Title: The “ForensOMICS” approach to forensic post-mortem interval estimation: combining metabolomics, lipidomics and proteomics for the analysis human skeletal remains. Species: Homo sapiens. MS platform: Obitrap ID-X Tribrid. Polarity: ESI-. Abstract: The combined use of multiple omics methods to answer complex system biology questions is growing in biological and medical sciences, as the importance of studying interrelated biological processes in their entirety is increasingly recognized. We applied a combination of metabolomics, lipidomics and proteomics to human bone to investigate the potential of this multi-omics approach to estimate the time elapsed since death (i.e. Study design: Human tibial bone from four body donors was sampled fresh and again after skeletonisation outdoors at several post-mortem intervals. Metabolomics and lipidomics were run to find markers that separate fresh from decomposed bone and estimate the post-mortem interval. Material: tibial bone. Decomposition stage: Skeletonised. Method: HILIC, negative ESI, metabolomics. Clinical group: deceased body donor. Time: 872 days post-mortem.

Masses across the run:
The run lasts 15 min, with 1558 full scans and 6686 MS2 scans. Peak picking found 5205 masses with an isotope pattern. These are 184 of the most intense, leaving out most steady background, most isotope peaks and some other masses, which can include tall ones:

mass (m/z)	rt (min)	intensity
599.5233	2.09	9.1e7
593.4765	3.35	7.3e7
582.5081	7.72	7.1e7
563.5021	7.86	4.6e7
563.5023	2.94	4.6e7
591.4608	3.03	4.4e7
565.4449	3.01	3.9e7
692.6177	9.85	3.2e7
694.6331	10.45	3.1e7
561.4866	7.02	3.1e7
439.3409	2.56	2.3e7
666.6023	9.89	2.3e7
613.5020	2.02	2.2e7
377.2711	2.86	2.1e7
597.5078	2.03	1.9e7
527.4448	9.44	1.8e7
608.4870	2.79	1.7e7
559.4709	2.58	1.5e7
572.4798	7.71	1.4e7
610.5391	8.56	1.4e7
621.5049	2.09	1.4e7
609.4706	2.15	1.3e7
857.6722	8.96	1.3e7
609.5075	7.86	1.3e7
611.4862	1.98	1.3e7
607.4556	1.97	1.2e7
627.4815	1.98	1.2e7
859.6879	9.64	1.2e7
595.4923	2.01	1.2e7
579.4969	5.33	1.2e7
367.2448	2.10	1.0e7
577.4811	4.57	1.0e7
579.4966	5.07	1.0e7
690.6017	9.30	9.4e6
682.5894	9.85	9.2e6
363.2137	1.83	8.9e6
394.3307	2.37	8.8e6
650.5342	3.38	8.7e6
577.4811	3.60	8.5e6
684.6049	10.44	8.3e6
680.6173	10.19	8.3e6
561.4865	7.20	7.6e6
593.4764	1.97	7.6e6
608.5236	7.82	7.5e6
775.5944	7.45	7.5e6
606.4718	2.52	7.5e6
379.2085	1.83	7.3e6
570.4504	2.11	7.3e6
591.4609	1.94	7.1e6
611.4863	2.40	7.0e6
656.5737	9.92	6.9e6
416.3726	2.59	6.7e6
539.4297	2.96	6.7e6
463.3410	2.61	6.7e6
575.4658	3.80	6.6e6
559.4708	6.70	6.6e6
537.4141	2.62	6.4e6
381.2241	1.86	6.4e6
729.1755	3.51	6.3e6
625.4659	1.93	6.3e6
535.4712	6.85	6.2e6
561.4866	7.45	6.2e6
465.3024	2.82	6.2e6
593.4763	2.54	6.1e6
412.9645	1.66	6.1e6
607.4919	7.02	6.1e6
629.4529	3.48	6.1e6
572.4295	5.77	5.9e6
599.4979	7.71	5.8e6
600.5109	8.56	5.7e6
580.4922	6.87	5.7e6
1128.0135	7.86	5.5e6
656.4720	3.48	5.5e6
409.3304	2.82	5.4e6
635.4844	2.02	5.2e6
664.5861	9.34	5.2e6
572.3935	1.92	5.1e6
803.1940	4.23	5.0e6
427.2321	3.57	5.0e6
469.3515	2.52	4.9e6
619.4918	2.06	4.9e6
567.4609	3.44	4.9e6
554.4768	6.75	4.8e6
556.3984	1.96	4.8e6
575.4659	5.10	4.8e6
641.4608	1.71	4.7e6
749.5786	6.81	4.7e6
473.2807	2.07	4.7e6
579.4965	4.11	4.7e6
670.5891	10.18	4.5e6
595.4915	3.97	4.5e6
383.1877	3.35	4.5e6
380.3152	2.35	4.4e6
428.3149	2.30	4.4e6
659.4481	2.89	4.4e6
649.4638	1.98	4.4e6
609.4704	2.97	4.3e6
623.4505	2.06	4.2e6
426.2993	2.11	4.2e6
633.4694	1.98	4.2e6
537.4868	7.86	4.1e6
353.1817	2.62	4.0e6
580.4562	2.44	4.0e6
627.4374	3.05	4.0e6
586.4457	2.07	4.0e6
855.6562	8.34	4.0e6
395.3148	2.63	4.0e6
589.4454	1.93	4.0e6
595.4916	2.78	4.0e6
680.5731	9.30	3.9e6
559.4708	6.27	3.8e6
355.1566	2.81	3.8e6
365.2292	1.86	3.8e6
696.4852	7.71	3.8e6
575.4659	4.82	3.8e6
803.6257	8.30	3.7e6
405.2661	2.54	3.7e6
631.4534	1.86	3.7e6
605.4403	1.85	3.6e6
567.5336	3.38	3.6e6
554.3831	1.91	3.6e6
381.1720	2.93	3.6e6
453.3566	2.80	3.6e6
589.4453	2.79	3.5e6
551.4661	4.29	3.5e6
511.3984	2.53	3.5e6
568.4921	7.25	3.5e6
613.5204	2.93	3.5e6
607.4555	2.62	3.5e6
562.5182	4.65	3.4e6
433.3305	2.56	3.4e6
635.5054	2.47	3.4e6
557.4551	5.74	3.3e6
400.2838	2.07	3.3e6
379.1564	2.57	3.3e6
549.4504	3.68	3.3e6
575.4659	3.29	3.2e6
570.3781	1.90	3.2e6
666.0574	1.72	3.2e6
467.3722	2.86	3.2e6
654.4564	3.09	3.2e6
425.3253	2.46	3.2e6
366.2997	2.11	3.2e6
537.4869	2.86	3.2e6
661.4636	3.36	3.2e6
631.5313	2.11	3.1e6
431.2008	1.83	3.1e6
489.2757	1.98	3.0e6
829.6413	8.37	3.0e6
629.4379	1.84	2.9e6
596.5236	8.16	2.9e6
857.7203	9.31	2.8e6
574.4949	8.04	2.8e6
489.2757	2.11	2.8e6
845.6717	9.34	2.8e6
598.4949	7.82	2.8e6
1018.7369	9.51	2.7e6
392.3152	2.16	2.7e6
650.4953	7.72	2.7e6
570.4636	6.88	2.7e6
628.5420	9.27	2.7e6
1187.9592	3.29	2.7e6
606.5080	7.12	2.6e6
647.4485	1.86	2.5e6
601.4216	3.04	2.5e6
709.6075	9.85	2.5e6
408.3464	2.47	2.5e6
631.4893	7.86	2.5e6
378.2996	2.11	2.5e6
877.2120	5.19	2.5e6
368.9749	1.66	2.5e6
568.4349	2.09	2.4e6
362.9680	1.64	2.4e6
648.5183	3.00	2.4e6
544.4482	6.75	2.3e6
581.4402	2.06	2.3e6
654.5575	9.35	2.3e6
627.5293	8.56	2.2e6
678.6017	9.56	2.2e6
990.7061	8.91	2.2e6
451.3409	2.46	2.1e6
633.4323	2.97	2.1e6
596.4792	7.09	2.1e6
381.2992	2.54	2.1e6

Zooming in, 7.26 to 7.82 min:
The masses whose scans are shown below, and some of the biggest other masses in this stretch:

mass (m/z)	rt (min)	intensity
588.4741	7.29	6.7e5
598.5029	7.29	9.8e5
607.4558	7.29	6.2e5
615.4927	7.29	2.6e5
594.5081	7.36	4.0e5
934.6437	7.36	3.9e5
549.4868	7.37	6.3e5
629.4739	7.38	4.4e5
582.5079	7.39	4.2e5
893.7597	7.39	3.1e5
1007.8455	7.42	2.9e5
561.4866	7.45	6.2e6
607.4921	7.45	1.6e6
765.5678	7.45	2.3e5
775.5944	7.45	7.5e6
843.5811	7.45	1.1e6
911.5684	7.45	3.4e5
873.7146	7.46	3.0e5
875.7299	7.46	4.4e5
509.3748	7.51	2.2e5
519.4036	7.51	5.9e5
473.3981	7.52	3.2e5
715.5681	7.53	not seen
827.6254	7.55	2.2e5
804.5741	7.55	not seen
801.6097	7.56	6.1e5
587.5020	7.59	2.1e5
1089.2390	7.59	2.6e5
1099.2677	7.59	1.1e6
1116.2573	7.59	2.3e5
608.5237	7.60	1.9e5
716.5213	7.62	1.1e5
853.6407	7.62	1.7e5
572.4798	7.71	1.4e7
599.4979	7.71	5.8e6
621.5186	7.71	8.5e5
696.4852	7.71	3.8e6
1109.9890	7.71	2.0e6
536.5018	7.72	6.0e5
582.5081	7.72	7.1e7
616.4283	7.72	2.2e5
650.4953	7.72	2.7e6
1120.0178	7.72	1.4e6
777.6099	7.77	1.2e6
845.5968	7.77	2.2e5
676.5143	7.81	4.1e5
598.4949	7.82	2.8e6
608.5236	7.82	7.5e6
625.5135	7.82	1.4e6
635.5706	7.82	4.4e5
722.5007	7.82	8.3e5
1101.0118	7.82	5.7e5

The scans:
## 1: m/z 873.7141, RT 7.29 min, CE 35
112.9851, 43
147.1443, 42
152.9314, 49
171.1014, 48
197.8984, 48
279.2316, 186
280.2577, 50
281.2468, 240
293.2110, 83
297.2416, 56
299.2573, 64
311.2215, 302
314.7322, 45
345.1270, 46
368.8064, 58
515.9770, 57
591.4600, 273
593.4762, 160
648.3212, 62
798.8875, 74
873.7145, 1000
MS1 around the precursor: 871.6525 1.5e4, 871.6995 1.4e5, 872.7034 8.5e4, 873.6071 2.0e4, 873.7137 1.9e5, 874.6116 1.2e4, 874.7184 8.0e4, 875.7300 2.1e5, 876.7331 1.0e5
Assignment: Ion formula probably C54H97O8-.
Fragment ions: m/z 873.7145 C54H97O8- precursor; m/z 593.4762 C36H65O6-; m/z 591.4600 C36H63O6-; m/z 311.2215 C18H31O4-; m/z 299.2573 C18H35O3-; m/z 297.2416 C18H33O3-; m/z 293.2110 C18H29O3-; m/z 281.2468 C18H33O2-; m/z 279.2316 C18H31O2-; m/z 171.1014 C9H15O3-

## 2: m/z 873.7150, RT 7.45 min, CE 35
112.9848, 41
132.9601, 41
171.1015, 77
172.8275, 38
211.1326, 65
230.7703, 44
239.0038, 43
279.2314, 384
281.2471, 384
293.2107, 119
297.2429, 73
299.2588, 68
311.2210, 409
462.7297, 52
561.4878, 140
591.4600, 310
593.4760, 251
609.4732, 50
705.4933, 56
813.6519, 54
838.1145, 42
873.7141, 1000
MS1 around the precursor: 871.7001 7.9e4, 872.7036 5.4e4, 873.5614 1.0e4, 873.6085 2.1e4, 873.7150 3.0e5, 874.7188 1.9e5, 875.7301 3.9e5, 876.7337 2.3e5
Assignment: Ion formula probably C54H97O8-.
Fragment ions: m/z 873.7141 C54H97O8- precursor; m/z 813.6519 C51H89O7- (loss of C3H8O); m/z 609.4732 C36H65O7-; m/z 593.4760 C36H65O6-; m/z 591.4600 C36H63O6-; m/z 561.4878 C36H65O4-; m/z 311.2210 C18H31O4-; m/z 299.2588 C18H35O3-; m/z 297.2429 C18H33O3-; m/z 293.2107 C18H29O3-; m/z 281.2471 C18H33O2-; m/z 279.2314 C18H31O2-; m/z 211.1326 C12H19O3-; m/z 171.1015 C9H15O3-

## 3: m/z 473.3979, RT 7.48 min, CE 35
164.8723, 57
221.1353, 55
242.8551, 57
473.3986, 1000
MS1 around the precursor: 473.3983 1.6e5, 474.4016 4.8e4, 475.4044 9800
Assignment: Ion formula probably C31H53O3-. Another ion of the same compound would help confirm this.

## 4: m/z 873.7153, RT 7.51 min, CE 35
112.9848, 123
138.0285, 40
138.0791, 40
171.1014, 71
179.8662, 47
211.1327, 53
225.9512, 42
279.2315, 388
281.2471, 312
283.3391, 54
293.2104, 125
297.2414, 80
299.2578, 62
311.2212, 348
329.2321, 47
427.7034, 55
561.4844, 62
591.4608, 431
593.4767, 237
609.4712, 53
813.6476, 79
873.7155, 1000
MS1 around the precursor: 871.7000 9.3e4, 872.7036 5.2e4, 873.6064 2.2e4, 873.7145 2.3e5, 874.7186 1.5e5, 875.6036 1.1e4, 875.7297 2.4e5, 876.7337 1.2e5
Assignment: Ion formula probably C54H97O8-.
Fragment ions: m/z 873.7155 C54H97O8- precursor; m/z 609.4712 C36H65O7-; m/z 593.4767 C36H65O6-; m/z 591.4608 C36H63O6-; m/z 561.4844 C36H65O4-; m/z 329.2321 C18H33O5-; m/z 311.2212 C18H31O4-; m/z 299.2578 C18H35O3-; m/z 297.2414 C18H33O3-; m/z 293.2104 C18H29O3-; m/z 281.2471 C18H33O2-; m/z 279.2315 C18H31O2-; m/z 211.1327 C12H19O3-; m/z 171.1014 C9H15O3-

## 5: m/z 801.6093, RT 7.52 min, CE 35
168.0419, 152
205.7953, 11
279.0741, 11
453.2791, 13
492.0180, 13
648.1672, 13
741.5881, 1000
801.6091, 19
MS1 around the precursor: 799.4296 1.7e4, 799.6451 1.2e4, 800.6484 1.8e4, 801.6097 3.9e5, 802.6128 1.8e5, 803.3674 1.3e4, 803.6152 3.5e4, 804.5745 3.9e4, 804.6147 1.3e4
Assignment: Level 3: SM 38:2;O2 | C43H85N2O6P | [M+HCOO]-. Only the total of carbons and double bonds is known.
Fragment ions: m/z 801.6091 C44H86N2O8P- precursor; m/z 741.5881 C42H82N2O6P- (loss of C2H4O2); m/z 168.0419 C4H11NO4P-

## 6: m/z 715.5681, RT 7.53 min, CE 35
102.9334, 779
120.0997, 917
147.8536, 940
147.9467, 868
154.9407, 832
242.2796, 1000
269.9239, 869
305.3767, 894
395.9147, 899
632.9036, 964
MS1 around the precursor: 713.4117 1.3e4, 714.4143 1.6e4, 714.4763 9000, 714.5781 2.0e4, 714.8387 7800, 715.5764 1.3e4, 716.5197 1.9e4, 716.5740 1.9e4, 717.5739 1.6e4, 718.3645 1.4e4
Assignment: Ion formula probably C40H80N2O6P-. Another ion of the same compound would help confirm this. Some main peaks are unassigned, so the spectrum may be mixed.

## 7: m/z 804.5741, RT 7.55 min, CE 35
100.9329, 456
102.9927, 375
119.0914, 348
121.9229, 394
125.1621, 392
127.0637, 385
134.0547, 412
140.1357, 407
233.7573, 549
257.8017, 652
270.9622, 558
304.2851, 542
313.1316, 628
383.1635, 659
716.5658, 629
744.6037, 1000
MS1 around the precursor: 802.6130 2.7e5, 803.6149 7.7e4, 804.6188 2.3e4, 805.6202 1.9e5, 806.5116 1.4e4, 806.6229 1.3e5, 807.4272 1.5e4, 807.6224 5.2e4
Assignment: Ion formula C43H83NO10P-; adduct and structure open.

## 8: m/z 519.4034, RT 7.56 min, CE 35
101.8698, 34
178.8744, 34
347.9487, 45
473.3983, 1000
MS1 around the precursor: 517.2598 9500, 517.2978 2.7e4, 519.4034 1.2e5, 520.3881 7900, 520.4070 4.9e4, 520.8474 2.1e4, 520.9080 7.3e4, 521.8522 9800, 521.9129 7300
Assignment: Comes out with scan 3, and the two masses fit one molecule, C31H54O3, as [M-H]- there and [M+HCOO]- here. So this ion is probably C32H55O5-.
Fragment ions: m/z 473.3983 C31H53O3- (loss of CH2O2)

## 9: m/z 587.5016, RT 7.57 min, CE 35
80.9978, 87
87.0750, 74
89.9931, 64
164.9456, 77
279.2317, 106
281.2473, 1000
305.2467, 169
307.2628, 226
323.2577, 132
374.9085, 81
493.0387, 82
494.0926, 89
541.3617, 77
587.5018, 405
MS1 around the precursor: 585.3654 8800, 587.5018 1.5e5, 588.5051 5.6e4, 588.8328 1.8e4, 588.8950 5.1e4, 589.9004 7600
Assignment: [M-H]- of C38H68O4; a weak lead is CCC=CCC=CCC=CCCCCCCCCCC(=O)OC(CCCCC)CCCCCCCCCCCC(=O)O or something close to it. Likely class: Fatty Acyls.
Fragment ions: m/z 587.5018 C38H67O4- precursor; m/z 323.2577 C20H35O3-; m/z 307.2628 C20H35O2-; m/z 305.2467 C20H33O2-; m/z 281.2473 C18H33O2-; m/z 279.2317 C18H31O2-; m/z 80.9978 C4HO2-

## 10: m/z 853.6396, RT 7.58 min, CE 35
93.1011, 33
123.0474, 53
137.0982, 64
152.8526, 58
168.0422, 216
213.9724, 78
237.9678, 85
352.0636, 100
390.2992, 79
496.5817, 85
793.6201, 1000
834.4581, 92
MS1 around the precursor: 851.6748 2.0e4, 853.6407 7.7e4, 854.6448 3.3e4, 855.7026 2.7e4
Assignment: Tentatively the lipid PE-Cer 44:4;O2 (C46H87N2O6P, [M+CH3COO]-). This scan alone may not settle the call.
Fragment ions: m/z 793.6201 C46H86N2O6P- (loss of C2H4O2); m/z 390.2992 C24H40NO3-; m/z 168.0422 C4H11NO4P-; m/z 137.0982 C9H13O-

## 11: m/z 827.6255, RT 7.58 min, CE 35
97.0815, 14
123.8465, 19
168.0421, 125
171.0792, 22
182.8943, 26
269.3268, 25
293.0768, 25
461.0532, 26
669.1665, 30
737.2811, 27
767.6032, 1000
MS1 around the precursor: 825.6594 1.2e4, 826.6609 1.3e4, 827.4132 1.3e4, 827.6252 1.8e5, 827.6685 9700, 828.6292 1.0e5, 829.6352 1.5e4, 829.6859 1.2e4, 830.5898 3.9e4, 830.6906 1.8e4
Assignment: Lipid: SM 40:3;O2 (C45H87N2O6P, [M+HCOO]-).
Fragment ions: m/z 767.6032 C44H84N2O6P- (loss of C2H4O2); m/z 168.0421 C4H11NO4P-

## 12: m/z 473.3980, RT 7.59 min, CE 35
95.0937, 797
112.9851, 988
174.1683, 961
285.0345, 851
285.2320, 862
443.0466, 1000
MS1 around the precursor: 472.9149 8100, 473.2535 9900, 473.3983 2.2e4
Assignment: Ion formula probably C31H53O3-. Another ion of the same compound would help confirm this. Some main peaks are unassigned, so the spectrum may be mixed.

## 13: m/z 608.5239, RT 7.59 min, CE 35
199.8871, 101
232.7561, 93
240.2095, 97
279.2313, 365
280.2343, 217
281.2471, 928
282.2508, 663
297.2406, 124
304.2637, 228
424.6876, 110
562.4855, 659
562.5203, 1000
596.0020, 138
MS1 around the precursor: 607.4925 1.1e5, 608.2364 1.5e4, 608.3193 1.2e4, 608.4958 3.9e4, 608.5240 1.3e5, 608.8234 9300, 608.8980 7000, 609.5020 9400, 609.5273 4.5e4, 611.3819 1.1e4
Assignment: Ion formula probably C37H70NO5-. Likely class: Sphingolipids.
Fragment ions: m/z 562.5203 C36H68NO3- (loss of CH2O2); m/z 562.4855 C35H64NO4- (loss of C2H6O); m/z 304.2637 C20H34NO-; m/z 297.2406 C18H33O3-; m/z 281.2471 C18H33O2-; m/z 279.2313 C18H31O2-

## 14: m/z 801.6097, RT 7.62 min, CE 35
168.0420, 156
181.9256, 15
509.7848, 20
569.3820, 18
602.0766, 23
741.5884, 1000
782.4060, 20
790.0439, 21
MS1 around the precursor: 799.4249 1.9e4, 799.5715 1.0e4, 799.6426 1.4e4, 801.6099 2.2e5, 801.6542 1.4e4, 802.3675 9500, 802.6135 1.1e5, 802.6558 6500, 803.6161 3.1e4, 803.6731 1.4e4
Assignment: Fragments are those of a sphingomyelin. Mass fits SM 38:2;O2, C43H85N2O6P, as [M+HCOO]-. Only the total of carbons and double bonds is known.
Fragment ions: m/z 741.5884 C42H82N2O6P- (loss of C2H4O2); m/z 168.0420 C4H11NO4P-

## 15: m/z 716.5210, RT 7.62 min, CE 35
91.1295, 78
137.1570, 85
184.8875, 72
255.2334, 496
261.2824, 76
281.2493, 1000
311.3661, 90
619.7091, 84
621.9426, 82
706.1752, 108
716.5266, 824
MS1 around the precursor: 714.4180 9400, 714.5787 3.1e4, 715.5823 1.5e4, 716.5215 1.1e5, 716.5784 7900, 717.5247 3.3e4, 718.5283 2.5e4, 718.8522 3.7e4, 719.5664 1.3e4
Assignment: Likely the lipid PE 34:1 (C39H76NO8P, [M-H]-).
Fragment ions: m/z 716.5266 C39H75NO8P- precursor; m/z 311.3661 C22H47-; m/z 281.2493 C18H33O2-; m/z 255.2334 C16H31O2-

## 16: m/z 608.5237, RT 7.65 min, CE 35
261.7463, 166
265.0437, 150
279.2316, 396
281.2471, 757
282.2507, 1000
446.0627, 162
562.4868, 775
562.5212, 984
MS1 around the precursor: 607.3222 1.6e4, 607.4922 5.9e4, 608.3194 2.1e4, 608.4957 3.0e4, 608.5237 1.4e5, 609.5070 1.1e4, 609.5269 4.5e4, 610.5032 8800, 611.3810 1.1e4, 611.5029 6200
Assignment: Ion formula probably C37H70NO5-. Likely class: Sphingolipids.
Fragment ions: m/z 562.5212 C36H68NO3- (loss of CH2O2); m/z 562.4868 C35H64NO4- (loss of C2H6O); m/z 281.2471 C18H33O2-; m/z 279.2316 C18H31O2-

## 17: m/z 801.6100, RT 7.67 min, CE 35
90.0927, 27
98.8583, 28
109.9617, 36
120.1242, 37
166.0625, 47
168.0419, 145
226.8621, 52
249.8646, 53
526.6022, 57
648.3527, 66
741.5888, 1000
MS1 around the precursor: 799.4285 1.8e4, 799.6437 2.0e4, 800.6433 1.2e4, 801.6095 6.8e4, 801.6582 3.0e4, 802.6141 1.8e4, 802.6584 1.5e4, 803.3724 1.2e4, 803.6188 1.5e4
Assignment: [M+HCOO]- of SM 38:2;O2, C43H85N2O6P (rule-based lipid annotation).
Fragment ions: m/z 741.5888 C42H82N2O6P- (loss of C2H4O2); m/z 168.0419 C4H11NO4P-; m/z 166.0625 C5H13NO3P-

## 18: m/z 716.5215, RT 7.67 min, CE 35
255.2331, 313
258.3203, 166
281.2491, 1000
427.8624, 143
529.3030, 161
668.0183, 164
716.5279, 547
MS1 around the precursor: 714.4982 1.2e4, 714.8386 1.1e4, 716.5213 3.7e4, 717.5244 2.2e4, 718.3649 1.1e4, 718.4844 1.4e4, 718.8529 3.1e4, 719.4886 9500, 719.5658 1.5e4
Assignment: Ion C39H75NO8P-, likely [M-H]- of C39H76NO8P; structure open. Likely class: Glycerophospholipids.
Fragment ions: m/z 716.5279 C39H75NO8P- precursor; m/z 281.2491 C18H33O2-; m/z 255.2331 C16H31O2-

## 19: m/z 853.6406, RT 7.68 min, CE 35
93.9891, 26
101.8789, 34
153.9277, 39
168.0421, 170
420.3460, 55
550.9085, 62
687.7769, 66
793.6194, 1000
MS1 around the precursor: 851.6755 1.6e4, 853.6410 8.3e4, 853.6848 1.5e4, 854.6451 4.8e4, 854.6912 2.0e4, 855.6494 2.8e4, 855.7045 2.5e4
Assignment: Tentatively the lipid PE-Cer 44:4;O2 (C46H87N2O6P, [M+CH3COO]-). This scan alone may not settle the call.
Fragment ions: m/z 793.6194 C46H86N2O6P- (loss of C2H4O2); m/z 420.3460 C26H46NO3-; m/z 168.0421 C4H11NO4P-

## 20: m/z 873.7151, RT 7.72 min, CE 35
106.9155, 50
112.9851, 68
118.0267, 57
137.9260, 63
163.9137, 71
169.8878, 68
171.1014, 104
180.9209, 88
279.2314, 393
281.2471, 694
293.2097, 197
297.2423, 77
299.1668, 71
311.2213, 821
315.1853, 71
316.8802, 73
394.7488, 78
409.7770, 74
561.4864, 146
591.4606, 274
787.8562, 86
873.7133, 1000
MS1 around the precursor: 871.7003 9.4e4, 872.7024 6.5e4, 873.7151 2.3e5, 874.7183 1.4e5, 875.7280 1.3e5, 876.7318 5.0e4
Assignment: Ion formula probably C54H97O8-.
Fragment ions: m/z 873.7133 C54H97O8- precursor; m/z 591.4606 C36H63O6-; m/z 561.4864 C36H65O4-; m/z 311.2213 C18H31O4-; m/z 299.1668 C19H23O3-; m/z 297.2423 C18H33O3-; m/z 293.2097 C18H29O3-; m/z 281.2471 C18H33O2-; m/z 279.2314 C18H31O2-; m/z 171.1014 C9H15O3-

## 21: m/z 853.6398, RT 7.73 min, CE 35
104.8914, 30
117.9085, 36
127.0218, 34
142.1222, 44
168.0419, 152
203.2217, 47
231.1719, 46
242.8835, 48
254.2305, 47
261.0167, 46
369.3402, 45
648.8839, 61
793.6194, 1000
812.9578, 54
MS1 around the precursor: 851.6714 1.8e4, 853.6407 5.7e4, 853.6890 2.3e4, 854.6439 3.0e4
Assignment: Tentatively the lipid PE-Cer 44:4;O2 (C46H87N2O6P, [M+CH3COO]-). This scan alone may not settle the call.
Fragment ions: m/z 793.6194 C46H86N2O6P- (loss of C2H4O2); m/z 231.1719 C11H23N2O3-; m/z 168.0419 C4H11NO4P-; m/z 142.1222 C8H16NO-

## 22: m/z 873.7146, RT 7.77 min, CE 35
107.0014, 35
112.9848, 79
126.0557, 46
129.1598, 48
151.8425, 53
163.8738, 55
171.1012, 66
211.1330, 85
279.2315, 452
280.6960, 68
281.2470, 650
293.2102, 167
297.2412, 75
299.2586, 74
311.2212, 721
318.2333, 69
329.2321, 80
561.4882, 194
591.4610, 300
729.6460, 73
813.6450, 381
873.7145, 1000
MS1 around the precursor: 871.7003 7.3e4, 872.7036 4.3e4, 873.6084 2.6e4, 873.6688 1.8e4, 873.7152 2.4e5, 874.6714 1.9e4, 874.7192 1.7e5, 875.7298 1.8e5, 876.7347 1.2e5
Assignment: Ion formula probably C54H97O8-.
Fragment ions: m/z 873.7145 C54H97O8- precursor; m/z 729.6460 C51H85O2-; m/z 591.4610 C36H63O6-; m/z 561.4882 C36H65O4-; m/z 329.2321 C18H33O5-; m/z 311.2212 C18H31O4-; m/z 299.2586 C18H35O3-; m/z 297.2412 C18H33O3-; m/z 293.2102 C18H29O3-; m/z 281.2470 C18H33O2-; m/z 279.2315 C18H31O2-; m/z 211.1330 C12H19O3-; m/z 171.1012 C9H15O3-

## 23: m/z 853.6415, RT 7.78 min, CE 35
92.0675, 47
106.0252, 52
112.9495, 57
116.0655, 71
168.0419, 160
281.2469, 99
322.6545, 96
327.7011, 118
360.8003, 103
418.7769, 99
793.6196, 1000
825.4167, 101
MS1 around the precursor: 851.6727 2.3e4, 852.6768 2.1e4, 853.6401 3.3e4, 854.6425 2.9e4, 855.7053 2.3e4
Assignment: Tentatively the lipid PE-Cer 44:4;O2 (C46H87N2O6P, [M+CH3COO]-). This scan alone may not settle the call.
Fragment ions: m/z 793.6196 C46H86N2O6P- (loss of C2H4O2); m/z 281.2469 C18H33O2-; m/z 168.0419 C4H11NO4P-

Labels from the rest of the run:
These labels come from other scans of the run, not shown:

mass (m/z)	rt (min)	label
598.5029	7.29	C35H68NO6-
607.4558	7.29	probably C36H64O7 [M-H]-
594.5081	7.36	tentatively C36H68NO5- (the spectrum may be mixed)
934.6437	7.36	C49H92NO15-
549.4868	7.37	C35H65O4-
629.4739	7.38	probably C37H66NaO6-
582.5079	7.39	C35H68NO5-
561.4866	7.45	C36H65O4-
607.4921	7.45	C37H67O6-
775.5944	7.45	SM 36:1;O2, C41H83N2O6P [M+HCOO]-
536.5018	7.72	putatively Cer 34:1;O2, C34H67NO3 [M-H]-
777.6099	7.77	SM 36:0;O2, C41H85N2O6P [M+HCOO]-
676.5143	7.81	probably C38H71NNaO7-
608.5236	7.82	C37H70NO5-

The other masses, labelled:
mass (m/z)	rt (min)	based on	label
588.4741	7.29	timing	probably [M+Cl]- of the molecule that gives 598.5029 (C34H67NO4)
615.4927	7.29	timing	probably [M+NO3]- of the molecule that gives 598.5029 (C34H67NO4)
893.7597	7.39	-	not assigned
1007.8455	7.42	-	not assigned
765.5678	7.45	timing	probably [M+Cl]- of the molecule that gives 775.5944 (SM 36:1;O2)
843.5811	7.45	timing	probably [M+HCOO+HCOONa]- of the molecule that gives 775.5944 (SM 36:1;O2)
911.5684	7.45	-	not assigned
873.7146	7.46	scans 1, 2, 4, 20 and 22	tentatively C54H97O8-
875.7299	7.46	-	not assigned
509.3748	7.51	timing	probably [M+Cl]- of the molecule that gives 519.4036 (tentatively C31H54O3)
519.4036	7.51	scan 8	tentatively C32H55O5-, which with 473.3981 and 509.3748 fits [M+HCOO]- of C31H54O3
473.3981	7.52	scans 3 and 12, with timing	probably [M-H]- of the molecule that gives 519.4036 (tentatively C31H54O3)
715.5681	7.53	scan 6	tentatively C40H80N2O6P- (the spectrum may be mixed) (not in the survey scan, so doubtful)
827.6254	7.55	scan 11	SM 40:3;O2, C45H87N2O6P [M+HCOO]-
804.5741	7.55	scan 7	probably C43H83NO10P- (not in the survey scan, so doubtful)
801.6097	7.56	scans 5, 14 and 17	SM 38:2;O2, C43H85N2O6P [M+HCOO]-
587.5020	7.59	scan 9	tentatively CCC=CCC=CCC=CCCCCCCCCCC(=O)OC(CCCCC)CCCCCCCCCCCC(=O)O or an isomer, C38H68O4 [M-H]-
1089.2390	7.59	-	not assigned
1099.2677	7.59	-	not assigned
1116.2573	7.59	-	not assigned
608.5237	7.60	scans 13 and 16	tentatively C37H70NO5-
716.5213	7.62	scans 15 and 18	likely PE 34:1, C39H76NO8P [M-H]-
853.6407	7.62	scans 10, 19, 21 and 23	tentatively PE-Cer 44:4;O2, C46H87N2O6P [M+CH3COO]-
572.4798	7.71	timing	probably [M+Cl]- of the molecule that gives 536.5018 (putatively Cer 34:1;O2)
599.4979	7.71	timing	probably [M+NO3]- of the molecule that gives 536.5018 (putatively Cer 34:1;O2)
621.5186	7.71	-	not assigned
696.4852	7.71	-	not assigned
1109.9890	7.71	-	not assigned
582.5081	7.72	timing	probably [M+HCOO]- of the molecule that gives 536.5018 (putatively Cer 34:1;O2)
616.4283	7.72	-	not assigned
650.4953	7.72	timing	probably [M+CF3COO]- of the molecule that gives 536.5018 (putatively Cer 34:1;O2)
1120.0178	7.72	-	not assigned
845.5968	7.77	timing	probably [M+HCOO+HCOONa]- of the molecule that gives 777.6099 (SM 36:0;O2)
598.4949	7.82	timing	probably [M+Cl]- of the molecule that gives 608.5236 (C36H69NO3)
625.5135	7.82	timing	probably [M+NO3]- of the molecule that gives 608.5236 (C36H69NO3)
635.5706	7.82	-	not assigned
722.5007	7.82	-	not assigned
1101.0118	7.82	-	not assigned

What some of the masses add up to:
- At 7.29 min, 3 masses probably come from one molecule, C34H67NO4: 598.5029 [M+HCOO]-, 588.4741 [M+Cl]- and 615.4927 [M+NO3]-.
- At 7.45 min, 3 masses probably come from one molecule, SM 36:1;O2 (C41H83N2O6P): 775.5944 [M+HCOO]-, 765.5678 [M+Cl]- and 843.5811 [M+HCOO+HCOONa]-.
- At 7.51 min, 3 masses probably come from one molecule, C31H54O3: 519.4036 [M+HCOO]-, 473.3981 [M-H]- and 509.3748 [M+Cl]-.
- At 7.72 min, 5 masses probably come from one molecule, putatively Cer 34:1;O2 (C34H67NO3): 536.5018 [M-H]-, 582.5081 [M+HCOO]-, 572.4798 [M+Cl]-, 599.4979 [M+NO3]- and 650.4953 [M+CF3COO]-.
- At 7.77 min, 2 masses probably come from one molecule, SM 36:0;O2 (C41H85N2O6P): 777.6099 [M+HCOO]- and 845.5968 [M+HCOO+HCOONa]-.
- At 7.82 min, 3 masses probably come from one molecule, C36H69NO3: 608.5236 [M+HCOO]-, 598.4949 [M+Cl]- and 625.5135 [M+NO3]-.